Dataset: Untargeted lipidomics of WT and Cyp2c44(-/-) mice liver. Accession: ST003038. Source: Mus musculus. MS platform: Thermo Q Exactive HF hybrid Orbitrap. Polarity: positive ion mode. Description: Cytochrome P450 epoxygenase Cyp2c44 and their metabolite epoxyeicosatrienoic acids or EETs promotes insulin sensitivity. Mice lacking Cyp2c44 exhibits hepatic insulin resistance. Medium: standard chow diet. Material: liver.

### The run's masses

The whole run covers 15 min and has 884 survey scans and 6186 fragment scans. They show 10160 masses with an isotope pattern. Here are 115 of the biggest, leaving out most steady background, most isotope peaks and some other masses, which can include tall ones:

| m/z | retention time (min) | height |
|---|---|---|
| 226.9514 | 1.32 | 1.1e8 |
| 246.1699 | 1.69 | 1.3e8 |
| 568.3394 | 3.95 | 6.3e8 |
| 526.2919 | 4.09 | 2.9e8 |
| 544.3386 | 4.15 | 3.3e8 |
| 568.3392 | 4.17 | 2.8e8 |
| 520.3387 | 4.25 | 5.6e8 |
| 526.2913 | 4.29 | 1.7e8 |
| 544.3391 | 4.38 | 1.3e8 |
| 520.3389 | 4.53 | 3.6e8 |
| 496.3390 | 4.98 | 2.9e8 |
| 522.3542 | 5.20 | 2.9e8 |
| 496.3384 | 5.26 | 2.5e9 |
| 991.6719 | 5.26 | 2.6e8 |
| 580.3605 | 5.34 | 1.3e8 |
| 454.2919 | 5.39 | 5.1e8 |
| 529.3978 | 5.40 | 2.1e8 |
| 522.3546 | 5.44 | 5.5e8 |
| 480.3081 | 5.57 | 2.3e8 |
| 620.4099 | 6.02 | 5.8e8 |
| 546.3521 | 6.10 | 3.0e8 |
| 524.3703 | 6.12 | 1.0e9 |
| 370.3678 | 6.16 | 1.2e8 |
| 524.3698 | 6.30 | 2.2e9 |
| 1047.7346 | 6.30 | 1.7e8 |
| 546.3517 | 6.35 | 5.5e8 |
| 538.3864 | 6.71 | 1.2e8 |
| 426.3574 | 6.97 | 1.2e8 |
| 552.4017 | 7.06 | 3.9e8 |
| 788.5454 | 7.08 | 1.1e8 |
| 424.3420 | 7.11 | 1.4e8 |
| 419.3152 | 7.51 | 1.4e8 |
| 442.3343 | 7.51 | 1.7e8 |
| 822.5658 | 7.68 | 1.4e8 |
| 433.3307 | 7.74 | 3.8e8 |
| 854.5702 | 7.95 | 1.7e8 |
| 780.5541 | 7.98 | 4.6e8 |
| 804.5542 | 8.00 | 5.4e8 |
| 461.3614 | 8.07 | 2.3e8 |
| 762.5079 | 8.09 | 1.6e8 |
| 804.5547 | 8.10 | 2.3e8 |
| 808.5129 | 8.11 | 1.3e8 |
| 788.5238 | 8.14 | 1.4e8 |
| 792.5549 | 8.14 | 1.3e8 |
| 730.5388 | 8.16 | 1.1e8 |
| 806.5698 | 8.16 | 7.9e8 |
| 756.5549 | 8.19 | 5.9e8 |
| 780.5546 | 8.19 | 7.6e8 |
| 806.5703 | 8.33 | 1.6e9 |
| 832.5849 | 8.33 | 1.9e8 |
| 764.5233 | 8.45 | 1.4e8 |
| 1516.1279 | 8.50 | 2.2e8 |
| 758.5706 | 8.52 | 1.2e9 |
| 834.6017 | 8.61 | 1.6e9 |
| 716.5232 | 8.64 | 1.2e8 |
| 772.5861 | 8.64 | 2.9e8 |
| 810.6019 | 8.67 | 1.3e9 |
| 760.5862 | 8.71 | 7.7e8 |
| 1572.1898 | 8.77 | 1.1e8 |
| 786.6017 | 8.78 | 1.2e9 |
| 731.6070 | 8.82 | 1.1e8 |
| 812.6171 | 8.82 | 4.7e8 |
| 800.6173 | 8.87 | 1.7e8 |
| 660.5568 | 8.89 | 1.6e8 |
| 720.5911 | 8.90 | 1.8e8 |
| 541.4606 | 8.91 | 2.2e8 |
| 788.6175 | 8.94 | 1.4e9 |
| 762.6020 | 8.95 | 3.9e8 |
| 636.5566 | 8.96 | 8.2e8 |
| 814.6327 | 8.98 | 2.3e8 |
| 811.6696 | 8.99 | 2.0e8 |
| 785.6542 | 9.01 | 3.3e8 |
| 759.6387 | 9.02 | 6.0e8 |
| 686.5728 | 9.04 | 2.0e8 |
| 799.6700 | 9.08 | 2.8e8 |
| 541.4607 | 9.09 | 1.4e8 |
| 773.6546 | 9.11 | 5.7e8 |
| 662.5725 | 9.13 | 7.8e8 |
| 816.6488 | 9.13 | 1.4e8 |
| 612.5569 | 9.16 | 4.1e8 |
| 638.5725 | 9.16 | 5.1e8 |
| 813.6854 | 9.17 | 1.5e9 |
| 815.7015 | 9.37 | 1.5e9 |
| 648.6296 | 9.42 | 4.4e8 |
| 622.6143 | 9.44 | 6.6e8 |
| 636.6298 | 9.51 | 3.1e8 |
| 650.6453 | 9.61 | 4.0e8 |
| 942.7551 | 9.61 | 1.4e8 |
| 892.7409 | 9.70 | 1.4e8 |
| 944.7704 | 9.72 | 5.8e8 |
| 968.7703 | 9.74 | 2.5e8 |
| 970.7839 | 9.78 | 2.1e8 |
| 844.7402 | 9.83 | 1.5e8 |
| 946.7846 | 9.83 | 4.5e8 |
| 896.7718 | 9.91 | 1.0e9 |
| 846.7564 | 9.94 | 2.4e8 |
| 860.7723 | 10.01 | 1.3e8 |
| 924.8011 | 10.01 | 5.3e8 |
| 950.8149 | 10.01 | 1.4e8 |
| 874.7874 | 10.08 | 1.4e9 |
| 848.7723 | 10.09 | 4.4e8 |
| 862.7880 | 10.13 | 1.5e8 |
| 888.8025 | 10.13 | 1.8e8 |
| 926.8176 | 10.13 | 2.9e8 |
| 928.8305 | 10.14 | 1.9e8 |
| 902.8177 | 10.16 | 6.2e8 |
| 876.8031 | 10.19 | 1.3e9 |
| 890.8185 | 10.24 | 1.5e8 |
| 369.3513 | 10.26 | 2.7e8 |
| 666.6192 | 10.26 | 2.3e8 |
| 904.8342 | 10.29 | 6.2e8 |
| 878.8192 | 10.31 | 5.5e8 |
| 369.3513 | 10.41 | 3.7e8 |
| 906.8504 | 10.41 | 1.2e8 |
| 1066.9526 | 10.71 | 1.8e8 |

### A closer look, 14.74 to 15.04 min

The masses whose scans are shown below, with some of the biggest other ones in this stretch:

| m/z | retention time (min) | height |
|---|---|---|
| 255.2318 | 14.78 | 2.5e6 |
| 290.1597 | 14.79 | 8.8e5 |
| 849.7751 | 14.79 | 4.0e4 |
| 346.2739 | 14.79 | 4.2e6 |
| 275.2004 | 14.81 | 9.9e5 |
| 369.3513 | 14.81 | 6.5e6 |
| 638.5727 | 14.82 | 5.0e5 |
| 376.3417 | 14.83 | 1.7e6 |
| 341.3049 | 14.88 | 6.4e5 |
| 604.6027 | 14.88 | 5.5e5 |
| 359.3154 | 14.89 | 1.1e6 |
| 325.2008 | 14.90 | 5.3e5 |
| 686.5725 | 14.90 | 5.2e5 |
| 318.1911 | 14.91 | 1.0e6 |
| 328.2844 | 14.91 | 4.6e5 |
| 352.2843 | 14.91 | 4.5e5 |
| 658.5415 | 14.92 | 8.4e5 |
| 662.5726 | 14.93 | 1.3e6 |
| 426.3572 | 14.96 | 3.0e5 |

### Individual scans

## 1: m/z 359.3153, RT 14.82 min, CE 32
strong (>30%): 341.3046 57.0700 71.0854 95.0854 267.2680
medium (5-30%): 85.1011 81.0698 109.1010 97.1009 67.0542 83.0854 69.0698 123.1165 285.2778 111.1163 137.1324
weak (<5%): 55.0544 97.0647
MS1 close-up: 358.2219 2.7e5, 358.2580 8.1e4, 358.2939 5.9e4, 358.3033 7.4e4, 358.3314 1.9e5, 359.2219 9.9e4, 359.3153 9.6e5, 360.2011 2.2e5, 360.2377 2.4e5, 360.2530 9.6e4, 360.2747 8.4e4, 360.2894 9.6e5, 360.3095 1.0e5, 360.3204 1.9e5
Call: Composition C21H43O4+; not identified further. Class: Glycerolipids.
Fragment ions: 341.3046 C21H41O3+ loss of H2O | 285.2778 C18H37O2+ loss of C3H6O2 | 267.2680 C18H35O+ loss of C3H8O3 | 137.1324 C10H17+ | 111.1163 C8H15+ | 109.1010 C8H13+ | 97.1009 C7H13+ | 97.0647 C6H9O+ | 95.0854 C7H11+ | 85.1011 C6H13+ | 83.0854 C6H11+ | 81.0698 C6H9+ | 71.0854 C5H11+ | 69.0698 C5H9+ | 67.0542 C5H7+ | 57.0700 C4H9+ | 55.0544 C4H7+

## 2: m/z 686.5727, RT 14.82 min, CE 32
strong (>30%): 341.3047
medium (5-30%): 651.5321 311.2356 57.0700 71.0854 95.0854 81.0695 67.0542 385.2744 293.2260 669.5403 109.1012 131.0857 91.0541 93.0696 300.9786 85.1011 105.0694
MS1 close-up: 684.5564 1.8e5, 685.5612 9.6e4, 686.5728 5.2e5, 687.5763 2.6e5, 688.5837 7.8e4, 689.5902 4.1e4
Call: Lipid: DG 18:0_22:6 (C43H72O5, [M+NH4]+).
Fragment ions: 669.5403 C43H73O5+ loss of NH3 | 651.5321 C43H71O4+ loss of H2O + NH3 | 385.2744 C25H37O3+ | 341.3047 C21H41O3+ | 311.2356 C22H31O+ | 293.2260 C22H29+ | 131.0857 C10H11+ | 109.1012 C8H13+ | 105.0694 C8H9+ | 95.0854 C7H11+ | 93.0696 C7H9+ | 91.0541 C7H7+ | 85.1011 C6H13+ | 81.0695 C6H9+ | 71.0854 C5H11+ | 67.0542 C5H7+ | 57.0700 C4H9+

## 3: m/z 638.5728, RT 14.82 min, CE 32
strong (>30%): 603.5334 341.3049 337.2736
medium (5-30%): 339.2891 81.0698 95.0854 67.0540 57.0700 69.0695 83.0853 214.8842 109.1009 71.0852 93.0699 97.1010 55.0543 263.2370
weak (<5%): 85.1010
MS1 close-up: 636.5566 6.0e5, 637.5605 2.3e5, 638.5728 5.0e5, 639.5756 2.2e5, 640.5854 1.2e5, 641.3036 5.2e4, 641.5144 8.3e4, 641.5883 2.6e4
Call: DG 36:2, C39H72O5, [M+NH4]+; diacylglycerol by its class-specific fragments.
Fragment ions: 603.5334 C39H71O4+ loss of H2O + NH3 | 341.3049 C21H41O3+ | 339.2891 C21H39O3+ | 337.2736 C21H37O3+ | 263.2370 C18H31O+ | 109.1009 C8H13+ | 97.1010 C7H13+ | 95.0854 C7H11+ | 93.0699 C7H9+ | 85.1010 C6H13+ | 83.0853 C6H11+ | 81.0698 C6H9+ | 71.0852 C5H11+ | 69.0695 C5H9+ | 67.0540 C5H7+ | 57.0700 C4H9+ | 55.0543 C4H7+

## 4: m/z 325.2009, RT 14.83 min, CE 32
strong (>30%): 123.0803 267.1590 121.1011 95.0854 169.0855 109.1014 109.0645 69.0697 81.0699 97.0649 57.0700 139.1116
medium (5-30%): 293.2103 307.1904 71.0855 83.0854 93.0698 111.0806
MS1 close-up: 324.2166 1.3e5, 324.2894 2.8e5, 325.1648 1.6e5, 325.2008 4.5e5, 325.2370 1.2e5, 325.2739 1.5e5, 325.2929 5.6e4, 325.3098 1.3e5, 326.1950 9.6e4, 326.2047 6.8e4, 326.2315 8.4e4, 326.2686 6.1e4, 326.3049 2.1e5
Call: Composition C18H29O5+; not identified further.
Fragment ions: 307.1904 C18H27O4+ loss of H2O | 267.1590 C15H23O4+ loss of C3H6O | 169.0855 C9H13O3+ loss of C9H16O2 | 139.1116 C9H15O+ loss of C9H14O4 | 111.0806 C7H11O+ | 109.1014 C8H13+ | 109.0645 C7H9O+ | 97.0649 C6H9O+ | 95.0854 C7H11+ | 93.0698 C7H9+ | 83.0854 C6H11+ | 81.0699 C6H9+ | 71.0855 C5H11+ | 69.0697 C5H9+ | 57.0700 C4H9+

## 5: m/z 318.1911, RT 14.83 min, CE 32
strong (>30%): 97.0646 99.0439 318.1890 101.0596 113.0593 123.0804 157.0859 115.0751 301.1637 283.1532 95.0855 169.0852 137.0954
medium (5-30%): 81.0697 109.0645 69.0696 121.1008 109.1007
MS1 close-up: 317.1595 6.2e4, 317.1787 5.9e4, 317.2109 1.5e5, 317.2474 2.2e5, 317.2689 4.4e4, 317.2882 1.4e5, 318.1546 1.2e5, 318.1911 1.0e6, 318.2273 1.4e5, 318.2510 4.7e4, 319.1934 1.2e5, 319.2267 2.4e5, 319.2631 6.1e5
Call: Composition C15H28NO6+; not identified further.
Fragment ions: 318.1890 C15H28NO6+ (precursor) | 301.1637 C15H25O6+ loss of NH3 | 283.1532 C15H23O5+ loss of H2O + NH3 | 169.0852 C9H13O3+ loss of C6H15NO3 | 157.0859 C8H13O3+ loss of C7H15NO3 | 137.0954 C9H13O+ loss of C6H15NO5 | 115.0751 C6H11O2+ | 113.0593 C6H9O2+ | 109.1007 C8H13+ | 109.0645 C7H9O+ | 101.0596 C5H9O2+ | 99.0439 C5H7O2+ | 97.0646 C6H9O+ | 95.0855 C7H11+ | 81.0697 C6H9+ | 69.0696 C5H9+

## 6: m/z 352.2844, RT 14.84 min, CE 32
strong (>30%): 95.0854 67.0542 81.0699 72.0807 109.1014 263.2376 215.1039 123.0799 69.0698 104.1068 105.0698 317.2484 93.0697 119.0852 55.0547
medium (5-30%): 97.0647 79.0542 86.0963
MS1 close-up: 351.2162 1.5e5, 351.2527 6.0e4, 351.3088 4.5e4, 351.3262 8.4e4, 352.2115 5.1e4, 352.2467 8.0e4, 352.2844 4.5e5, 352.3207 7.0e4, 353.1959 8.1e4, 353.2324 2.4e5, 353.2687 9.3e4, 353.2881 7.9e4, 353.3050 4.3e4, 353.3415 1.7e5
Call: Composition C21H38NO3+; not identified further.
Fragment ions: 317.2484 C21H33O2+ loss of H2O + NH3 | 263.2376 C18H31O+ loss of C3H7NO2 | 119.0852 C9H11+ | 109.1014 C8H13+ | 105.0698 C8H9+ | 97.0647 C6H9O+ | 95.0854 C7H11+ | 93.0697 C7H9+ | 81.0699 C6H9+ | 79.0542 C6H7+ | 69.0698 C5H9+ | 67.0542 C5H7+ | 55.0547 C4H7+

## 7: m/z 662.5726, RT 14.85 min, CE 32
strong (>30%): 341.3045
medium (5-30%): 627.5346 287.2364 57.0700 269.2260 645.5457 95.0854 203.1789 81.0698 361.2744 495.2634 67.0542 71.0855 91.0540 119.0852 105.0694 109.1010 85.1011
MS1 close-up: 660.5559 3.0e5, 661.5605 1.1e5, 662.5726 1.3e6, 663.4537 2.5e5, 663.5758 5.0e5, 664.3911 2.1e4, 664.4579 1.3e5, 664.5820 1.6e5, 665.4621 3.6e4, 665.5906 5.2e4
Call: diacylglycerol; DG 18:0_20:4; C41H72O5; [M+NH4]+.
Fragment ions: 645.5457 C41H73O5+ loss of NH3 | 627.5346 C41H71O4+ loss of H2O + NH3 | 361.2744 C23H37O3+ | 341.3045 C21H41O3+ | 287.2364 C20H31O+ | 269.2260 C20H29+ | 203.1789 C15H23+ | 119.0852 C9H11+ | 109.1010 C8H13+ | 105.0694 C8H9+ | 95.0854 C7H11+ | 91.0540 C7H7+ | 85.1011 C6H13+ | 81.0698 C6H9+ | 71.0855 C5H11+ | 67.0542 C5H7+ | 57.0700 C4H9+

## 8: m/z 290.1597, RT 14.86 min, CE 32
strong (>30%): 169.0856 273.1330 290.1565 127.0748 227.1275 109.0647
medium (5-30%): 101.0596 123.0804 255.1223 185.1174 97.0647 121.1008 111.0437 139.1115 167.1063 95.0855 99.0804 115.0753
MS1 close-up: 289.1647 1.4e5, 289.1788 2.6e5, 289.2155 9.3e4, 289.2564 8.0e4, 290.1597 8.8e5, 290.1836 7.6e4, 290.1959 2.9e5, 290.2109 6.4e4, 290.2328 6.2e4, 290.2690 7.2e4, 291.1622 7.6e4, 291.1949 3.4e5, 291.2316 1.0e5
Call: Composition C13H24NO6+; not identified further.
Fragment ions: 290.1565 C13H24NO6+ (precursor) | 273.1330 C13H21O6+ loss of NH3 | 255.1223 C13H19O5+ loss of H2O + NH3 | 227.1275 C12H19O4+ loss of CH5NO2 | 185.1174 C10H17O3+ loss of C3H7NO3 | 169.0856 C9H13O3+ loss of C4H11NO3 | 167.1063 C10H15O2+ loss of C3H9NO4 | 139.1115 C9H15O+ loss of C4H9NO5 | 127.0748 C7H11O2+ loss of C6H13NO4 | 115.0753 C6H11O2+ loss of C7H13NO4 | 111.0437 C6H7O2+ loss of C7H17NO4 | 109.0647 C7H9O+ loss of C6H15NO5 | 101.0596 C5H9O2+ loss of C8H15NO4 | 99.0804 C6H11O+ loss of C7H13NO5 | 97.0647 C6H9O+ loss of C7H15NO5 | 95.0855 C7H11+ loss of C6H13NO6

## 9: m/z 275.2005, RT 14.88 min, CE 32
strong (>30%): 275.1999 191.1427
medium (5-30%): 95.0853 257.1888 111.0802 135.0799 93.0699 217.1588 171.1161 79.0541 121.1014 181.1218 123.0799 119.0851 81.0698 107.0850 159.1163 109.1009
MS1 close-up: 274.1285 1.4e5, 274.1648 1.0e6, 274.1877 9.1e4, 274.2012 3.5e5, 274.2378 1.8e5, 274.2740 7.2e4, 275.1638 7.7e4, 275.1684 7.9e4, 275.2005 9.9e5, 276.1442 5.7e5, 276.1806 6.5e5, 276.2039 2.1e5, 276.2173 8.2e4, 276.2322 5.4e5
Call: Composition C18H27O2+; not identified further.
Fragment ions: 275.1999 C18H27O2+ (precursor) | 257.1888 C18H25O+ loss of H2O | 217.1588 C15H21O+ loss of C3H6O | 191.1427 C13H19O+ loss of C5H8O | 181.1218 C11H17O2+ loss of C7H10 | 171.1161 C13H15+ loss of C5H12O2 | 159.1163 C12H15+ loss of C6H12O2 | 135.0799 C9H11O+ loss of C9H16O | 119.0851 C9H11+ loss of C9H16O2 | 111.0802 C7H11O+ loss of C11H16O | 109.1009 C8H13+ loss of C10H14O2 | 107.0850 C8H11+ loss of C10H16O2 | 95.0853 C7H11+ loss of C11H16O2 | 93.0699 C7H9+ loss of C11H18O2 | 81.0698 C6H9+ loss of C12H18O2 | 79.0541 C6H7+ loss of C12H20O2

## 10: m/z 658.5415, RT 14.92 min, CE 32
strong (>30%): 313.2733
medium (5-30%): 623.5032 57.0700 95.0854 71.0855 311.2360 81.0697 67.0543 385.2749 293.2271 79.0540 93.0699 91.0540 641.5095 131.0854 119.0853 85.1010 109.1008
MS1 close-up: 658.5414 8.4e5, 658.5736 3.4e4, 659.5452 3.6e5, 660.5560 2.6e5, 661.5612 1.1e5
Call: The fragments point to diacylglycerol: DG 16:0_22:6, C41H68O5, [M+NH4]+.
Fragment ions: 641.5095 C41H69O5+ loss of NH3 | 623.5032 C41H67O4+ loss of H2O + NH3 | 385.2749 C25H37O3+ | 313.2733 C19H37O3+ | 311.2360 C22H31O+ | 293.2271 C22H29+ | 131.0854 C10H11+ | 119.0853 C9H11+ | 109.1008 C8H13+ | 95.0854 C7H11+ | 93.0699 C7H9+ | 91.0540 C7H7+ | 85.1010 C6H13+ | 81.0697 C6H9+ | 79.0540 C6H7+ | 71.0855 C5H11+ | 67.0543 C5H7+ | 57.0700 C4H9+

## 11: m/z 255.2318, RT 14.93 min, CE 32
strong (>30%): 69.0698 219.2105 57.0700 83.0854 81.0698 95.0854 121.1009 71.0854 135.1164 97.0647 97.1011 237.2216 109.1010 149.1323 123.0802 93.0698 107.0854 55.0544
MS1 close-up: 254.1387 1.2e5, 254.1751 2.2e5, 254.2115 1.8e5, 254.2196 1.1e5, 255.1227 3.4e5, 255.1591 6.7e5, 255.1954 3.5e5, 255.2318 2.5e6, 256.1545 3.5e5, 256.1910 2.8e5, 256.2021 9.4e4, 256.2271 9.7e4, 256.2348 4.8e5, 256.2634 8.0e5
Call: Composition C16H31O2+; not identified further. Class: Fatty Acyls.
Fragment ions: 237.2216 C16H29O+ loss of H2O | 219.2105 C16H27+ loss of 2 H2O | 135.1164 C10H15+ | 109.1010 C8H13+ loss of C8H18O2 | 107.0854 C8H11+ | 97.1011 C7H13+ loss of C9H18O2 | 97.0647 C6H9O+ loss of C10H22O | 95.0854 C7H11+ loss of C9H20O2 | 93.0698 C7H9+ | 83.0854 C6H11+ loss of C10H20O2 | 81.0698 C6H9+ loss of C10H22O2 | 71.0854 C5H11+ loss of C11H20O2 | 69.0698 C5H9+ loss of C11H22O2 | 57.0700 C4H9+ loss of C12H22O2 | 55.0544 C4H7+

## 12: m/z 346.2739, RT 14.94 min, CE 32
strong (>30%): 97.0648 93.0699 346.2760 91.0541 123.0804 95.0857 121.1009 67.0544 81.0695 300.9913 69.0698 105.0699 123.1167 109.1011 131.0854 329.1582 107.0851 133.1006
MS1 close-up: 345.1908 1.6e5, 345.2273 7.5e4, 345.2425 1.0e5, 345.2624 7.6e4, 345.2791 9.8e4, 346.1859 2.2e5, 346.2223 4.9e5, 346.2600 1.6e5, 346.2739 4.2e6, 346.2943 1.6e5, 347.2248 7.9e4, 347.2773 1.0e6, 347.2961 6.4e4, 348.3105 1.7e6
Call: Composition C22H36NO2+; not identified further.
Fragment ions: 346.2760 C22H36NO2+ (precursor) | 133.1006 C10H13+ | 131.0854 C10H11+ | 109.1011 C8H13+ | 107.0851 C8H11+ | 105.0699 C8H9+ | 97.0648 C6H9O+ | 95.0857 C7H11+ | 93.0699 C7H9+ | 91.0541 C7H7+ | 81.0695 C6H9+ | 69.0698 C5H9+ | 67.0544 C5H7+

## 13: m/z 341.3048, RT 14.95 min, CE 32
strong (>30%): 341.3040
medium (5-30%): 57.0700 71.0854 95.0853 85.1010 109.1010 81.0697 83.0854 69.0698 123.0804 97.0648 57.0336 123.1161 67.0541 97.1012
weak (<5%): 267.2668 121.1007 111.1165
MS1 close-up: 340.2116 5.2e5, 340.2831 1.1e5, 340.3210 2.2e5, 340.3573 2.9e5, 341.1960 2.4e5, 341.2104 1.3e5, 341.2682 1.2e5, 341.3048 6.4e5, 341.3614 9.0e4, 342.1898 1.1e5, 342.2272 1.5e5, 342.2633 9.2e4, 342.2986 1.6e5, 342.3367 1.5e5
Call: Composition C21H41O3+; not identified further. Class: Glycerolipids. May be an in-source fragment.
Fragment ions: 341.3040 C21H41O3+ (precursor) | 267.2668 C18H35O+ loss of C3H6O2 | 111.1165 C8H15+ | 109.1010 C8H13+ | 97.1012 C7H13+ | 97.0648 C6H9O+ | 95.0853 C7H11+ | 85.1010 C6H13+ | 83.0854 C6H11+ | 81.0697 C6H9+ | 71.0854 C5H11+ | 69.0698 C5H9+ | 67.0541 C5H7+ | 57.0700 C4H9+ | 57.0336 C3H5O+

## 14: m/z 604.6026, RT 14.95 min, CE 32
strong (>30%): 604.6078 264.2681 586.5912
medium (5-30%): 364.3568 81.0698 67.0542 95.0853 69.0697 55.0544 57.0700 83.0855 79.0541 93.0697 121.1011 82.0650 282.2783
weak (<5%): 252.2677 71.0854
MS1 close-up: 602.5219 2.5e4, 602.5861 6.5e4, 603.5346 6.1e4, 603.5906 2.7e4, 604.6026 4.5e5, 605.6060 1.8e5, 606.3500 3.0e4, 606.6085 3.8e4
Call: Cer 18:1;O2/22:0, C40H79NO3, [M+H-H2O]+; ceramide by its class-specific fragments. Double-bond positions are not determined.
Fragment ions: 604.6078 C40H78NO2+ (precursor) | 586.5912 C40H76NO+ loss of H2O | 364.3568 C24H46NO+ | 282.2783 C18H36NO+ | 264.2681 C18H34N+ | 252.2677 C17H34N+ | 95.0853 C7H11+ | 93.0697 C7H9+ | 83.0855 C6H11+ | 82.0650 C5H8N+ | 81.0698 C6H9+ | 79.0541 C6H7+ | 71.0854 C5H11+ | 69.0697 C5H9+ | 67.0542 C5H7+ | 57.0700 C4H9+ | 55.0544 C4H7+

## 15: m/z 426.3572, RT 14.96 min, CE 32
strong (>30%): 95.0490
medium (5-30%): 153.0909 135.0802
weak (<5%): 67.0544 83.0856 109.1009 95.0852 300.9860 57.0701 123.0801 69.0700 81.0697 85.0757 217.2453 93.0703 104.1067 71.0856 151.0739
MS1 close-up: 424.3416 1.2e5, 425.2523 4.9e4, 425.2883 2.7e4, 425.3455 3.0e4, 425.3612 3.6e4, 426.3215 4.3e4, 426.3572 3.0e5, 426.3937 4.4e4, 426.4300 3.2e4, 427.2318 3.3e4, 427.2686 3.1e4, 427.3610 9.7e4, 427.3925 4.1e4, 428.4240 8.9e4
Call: Ion C25H48NO4+, likely [M+NH4]+ of C25H44O4; structure open.
Fragment ions: 153.0909 C9H13O2+ | 135.0802 C9H11O+ | 109.1009 C8H13+ | 95.0852 C7H11+ | 95.0490 C6H7O+ | 83.0856 C6H11+ | 67.0544 C5H7+

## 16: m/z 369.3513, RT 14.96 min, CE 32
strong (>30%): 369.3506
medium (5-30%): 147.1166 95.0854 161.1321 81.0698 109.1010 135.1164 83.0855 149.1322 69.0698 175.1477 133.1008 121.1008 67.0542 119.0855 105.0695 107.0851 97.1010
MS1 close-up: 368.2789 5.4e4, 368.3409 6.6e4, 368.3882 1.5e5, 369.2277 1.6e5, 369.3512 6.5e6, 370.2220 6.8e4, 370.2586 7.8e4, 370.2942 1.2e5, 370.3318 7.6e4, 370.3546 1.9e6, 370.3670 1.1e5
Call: Composition C27H45+; not identified further. Class: Steroids and steroid derivatives.
Fragment ions: 369.3506 C27H45+ (precursor) | 175.1477 C13H19+ loss of C14H26 | 161.1321 C12H17+ | 149.1322 C11H17+ | 147.1166 C11H15+ | 135.1164 C10H15+ | 133.1008 C10H13+ | 119.0855 C9H11+ | 109.1010 C8H13+ | 107.0851 C8H11+ | 105.0695 C8H9+ | 97.1010 C7H13+ | 95.0854 C7H11+ | 83.0855 C6H11+ | 81.0698 C6H9+ | 69.0698 C5H9+ | 67.0542 C5H7+

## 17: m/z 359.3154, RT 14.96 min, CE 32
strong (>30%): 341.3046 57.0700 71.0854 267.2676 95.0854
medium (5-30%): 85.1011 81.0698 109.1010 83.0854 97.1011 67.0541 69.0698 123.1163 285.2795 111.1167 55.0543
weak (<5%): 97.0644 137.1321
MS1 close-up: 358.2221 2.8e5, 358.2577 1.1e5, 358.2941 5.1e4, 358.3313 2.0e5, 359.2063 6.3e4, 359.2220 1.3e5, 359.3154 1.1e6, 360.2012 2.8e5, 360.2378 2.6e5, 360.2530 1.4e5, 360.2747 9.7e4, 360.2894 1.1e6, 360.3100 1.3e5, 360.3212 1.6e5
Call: Composition C21H43O4+; not identified further. Class: Glycerolipids.
Fragment ions: 341.3046 C21H41O3+ loss of H2O | 285.2795 C18H37O2+ loss of C3H6O2 | 267.2676 C18H35O+ loss of C3H8O3 | 137.1321 C10H17+ | 111.1167 C8H15+ | 109.1010 C8H13+ | 97.1011 C7H13+ | 97.0644 C6H9O+ | 95.0854 C7H11+ | 85.1011 C6H13+ | 83.0854 C6H11+ | 81.0698 C6H9+ | 71.0854 C5H11+ | 69.0698 C5H9+ | 67.0541 C5H7+ | 57.0700 C4H9+ | 55.0543 C4H7+

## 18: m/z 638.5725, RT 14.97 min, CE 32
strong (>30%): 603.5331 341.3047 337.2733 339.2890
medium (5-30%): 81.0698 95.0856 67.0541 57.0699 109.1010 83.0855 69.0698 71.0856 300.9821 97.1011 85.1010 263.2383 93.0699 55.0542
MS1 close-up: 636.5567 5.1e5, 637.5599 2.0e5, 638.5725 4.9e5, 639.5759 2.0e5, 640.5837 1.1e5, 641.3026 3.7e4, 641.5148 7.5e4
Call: Fragments are those of a diacylglycerol. Mass fits DG 36:2, C39H72O5, as [M+NH4]+.
Fragment ions: 603.5331 C39H71O4+ loss of H2O + NH3 | 341.3047 C21H41O3+ | 339.2890 C21H39O3+ | 337.2733 C21H37O3+ | 109.1010 C8H13+ | 97.1011 C7H13+ | 95.0856 C7H11+ | 93.0699 C7H9+ | 85.1010 C6H13+ | 83.0855 C6H11+ | 81.0698 C6H9+ | 71.0856 C5H11+ | 69.0698 C5H9+ | 67.0541 C5H7+ | 57.0699 C4H9+ | 55.0542 C4H7+

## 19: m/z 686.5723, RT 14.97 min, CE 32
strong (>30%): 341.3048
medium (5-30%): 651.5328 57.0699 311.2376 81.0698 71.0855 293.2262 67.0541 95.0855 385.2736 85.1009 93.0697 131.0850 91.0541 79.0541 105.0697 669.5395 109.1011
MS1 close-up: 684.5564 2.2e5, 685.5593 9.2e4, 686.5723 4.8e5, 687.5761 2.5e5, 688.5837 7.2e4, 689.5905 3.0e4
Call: Fragments are those of a diacylglycerol. Mass fits DG 18:0_22:6, C43H72O5, as [M+NH4]+.
Fragment ions: 651.5328 C43H71O4+ loss of H2O + NH3 | 385.2736 C25H37O3+ | 341.3048 C21H41O3+ | 311.2376 C22H31O+ | 293.2262 C22H29+ | 131.0850 C10H11+ | 109.1011 C8H13+ | 105.0697 C8H9+ | 95.0855 C7H11+ | 93.0697 C7H9+ | 91.0541 C7H7+ | 85.1009 C6H13+ | 81.0698 C6H9+ | 79.0541 C6H7+ | 71.0855 C5H11+ | 67.0541 C5H7+ | 57.0699 C4H9+

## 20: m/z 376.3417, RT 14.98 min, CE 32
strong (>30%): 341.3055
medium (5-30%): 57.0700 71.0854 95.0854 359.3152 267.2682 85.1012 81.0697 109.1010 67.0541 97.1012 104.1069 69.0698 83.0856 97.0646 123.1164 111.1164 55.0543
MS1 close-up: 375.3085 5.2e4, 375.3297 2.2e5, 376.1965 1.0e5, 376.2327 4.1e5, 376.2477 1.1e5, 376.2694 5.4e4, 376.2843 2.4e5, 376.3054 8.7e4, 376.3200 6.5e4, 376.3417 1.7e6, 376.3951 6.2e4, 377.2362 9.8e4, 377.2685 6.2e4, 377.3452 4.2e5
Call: Composition C21H46NO4+; not identified further. Class: Glycerolipids.
Fragment ions: 359.3152 C21H43O4+ loss of NH3 | 341.3055 C21H41O3+ loss of H2O + NH3 | 267.2682 C18H35O+ | 111.1164 C8H15+ | 109.1010 C8H13+ | 97.1012 C7H13+ | 97.0646 C6H9O+ | 95.0854 C7H11+ | 85.1012 C6H13+ | 83.0856 C6H11+ | 81.0697 C6H9+ | 71.0854 C5H11+ | 69.0698 C5H9+ | 67.0541 C5H7+ | 57.0700 C4H9+ | 55.0543 C4H7+

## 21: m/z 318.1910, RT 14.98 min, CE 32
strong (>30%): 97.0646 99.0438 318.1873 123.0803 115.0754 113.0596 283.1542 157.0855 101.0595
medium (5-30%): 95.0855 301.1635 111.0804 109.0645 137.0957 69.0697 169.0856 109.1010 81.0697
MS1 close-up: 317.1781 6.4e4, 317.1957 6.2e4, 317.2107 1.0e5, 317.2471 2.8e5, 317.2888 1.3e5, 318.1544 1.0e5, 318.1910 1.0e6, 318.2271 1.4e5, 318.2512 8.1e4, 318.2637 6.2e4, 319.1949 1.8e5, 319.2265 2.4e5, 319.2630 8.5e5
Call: Composition C15H28NO6+; not identified further.
Fragment ions: 318.1873 C15H28NO6+ (precursor) | 301.1635 C15H25O6+ loss of NH3 | 283.1542 C15H23O5+ loss of H2O + NH3 | 169.0856 C9H13O3+ loss of C6H15NO3 | 157.0855 C8H13O3+ loss of C7H15NO3 | 137.0957 C9H13O+ loss of C6H15NO5 | 115.0754 C6H11O2+ | 113.0596 C6H9O2+ | 111.0804 C7H11O+ | 109.1010 C8H13+ | 109.0645 C7H9O+ | 101.0595 C5H9O2+ | 99.0438 C5H7O2+ | 97.0646 C6H9O+ | 95.0855 C7H11+ | 81.0697 C6H9+ | 69.0697 C5H9+

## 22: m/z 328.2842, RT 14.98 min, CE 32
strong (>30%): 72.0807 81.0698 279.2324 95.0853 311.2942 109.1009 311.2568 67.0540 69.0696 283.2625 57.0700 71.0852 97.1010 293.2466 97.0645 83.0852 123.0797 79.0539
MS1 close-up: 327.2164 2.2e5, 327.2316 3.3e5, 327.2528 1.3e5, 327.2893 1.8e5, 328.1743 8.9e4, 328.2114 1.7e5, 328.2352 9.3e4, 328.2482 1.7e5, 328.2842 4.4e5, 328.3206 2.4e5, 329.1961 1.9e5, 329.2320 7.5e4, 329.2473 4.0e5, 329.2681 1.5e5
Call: Composition C19H38NO3+; not identified further.
Fragment ions: 311.2568 C19H35O3+ loss of NH3 | 293.2466 C19H33O2+ loss of H2O + NH3 | 283.2625 C18H35O2+ loss of CH3NO | 279.2324 C18H31O2+ | 109.1009 C8H13+ | 97.1010 C7H13+ | 97.0645 C6H9O+ | 95.0853 C7H11+ | 83.0852 C6H11+ | 81.0698 C6H9+ | 79.0539 C6H7+ | 71.0852 C5H11+ | 69.0696 C5H9+ | 67.0540 C5H7+ | 57.0700 C4H9+

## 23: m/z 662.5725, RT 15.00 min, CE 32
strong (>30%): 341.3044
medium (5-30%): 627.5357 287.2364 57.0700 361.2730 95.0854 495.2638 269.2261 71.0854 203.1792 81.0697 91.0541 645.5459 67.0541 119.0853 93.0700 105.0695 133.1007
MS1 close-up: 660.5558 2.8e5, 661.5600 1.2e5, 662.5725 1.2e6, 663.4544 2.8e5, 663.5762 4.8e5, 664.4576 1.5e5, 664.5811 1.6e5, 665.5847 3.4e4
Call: Lipid: DG 18:0_20:4 (C41H72O5, [M+NH4]+).
Fragment ions: 645.5459 C41H73O5+ loss of NH3 | 627.5357 C41H71O4+ loss of H2O + NH3 | 361.2730 C23H37O3+ | 341.3044 C21H41O3+ | 287.2364 C20H31O+ | 269.2261 C20H29+ | 203.1792 C15H23+ | 133.1007 C10H13+ | 119.0853 C9H11+ | 105.0695 C8H9+ | 95.0854 C7H11+ | 93.0700 C7H9+ | 91.0541 C7H7+ | 81.0697 C6H9+ | 71.0854 C5H11+ | 67.0541 C5H7+ | 57.0700 C4H9+

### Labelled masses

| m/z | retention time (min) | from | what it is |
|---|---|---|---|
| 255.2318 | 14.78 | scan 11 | C16H31O2+ |
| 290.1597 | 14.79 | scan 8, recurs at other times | C13H24NO6+ (perhaps background, or a peak's tail) |
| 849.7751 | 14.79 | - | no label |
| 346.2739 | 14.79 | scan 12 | C22H36NO2+ |
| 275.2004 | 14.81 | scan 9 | C18H27O2+ |
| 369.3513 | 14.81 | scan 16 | C27H45+ |
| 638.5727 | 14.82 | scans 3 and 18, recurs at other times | DG 36:2, C39H72O5 [M+NH4]+ (perhaps background, or a peak's tail) |
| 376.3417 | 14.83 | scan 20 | C21H46NO4+ |
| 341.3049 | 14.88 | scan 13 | C21H41O3+ |
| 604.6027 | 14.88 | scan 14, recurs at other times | Cer 18:1;O2/22:0, C40H79NO3 [M+H-H2O]+ (perhaps background, or a peak's tail) |
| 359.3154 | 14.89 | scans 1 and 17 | C21H43O4+ |
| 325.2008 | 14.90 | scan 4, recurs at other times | C18H29O5+ (perhaps background, or a peak's tail) |
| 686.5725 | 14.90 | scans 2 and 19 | DG 18:0_22:6, C43H72O5 [M+NH4]+ |
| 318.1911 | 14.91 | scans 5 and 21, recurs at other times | C15H28NO6+ (perhaps background, or a peak's tail) |
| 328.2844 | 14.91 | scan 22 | C19H38NO3+ |
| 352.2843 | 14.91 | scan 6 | C21H38NO3+ |
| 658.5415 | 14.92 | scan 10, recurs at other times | DG 16:0_22:6, C41H68O5 [M+NH4]+ (perhaps background, or a peak's tail) |
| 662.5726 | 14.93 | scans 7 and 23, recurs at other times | DG 18:0_20:4, C41H72O5 [M+NH4]+ (perhaps background, or a peak's tail) |
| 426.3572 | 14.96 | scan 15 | probably C25H44O4 [M+NH4]+ |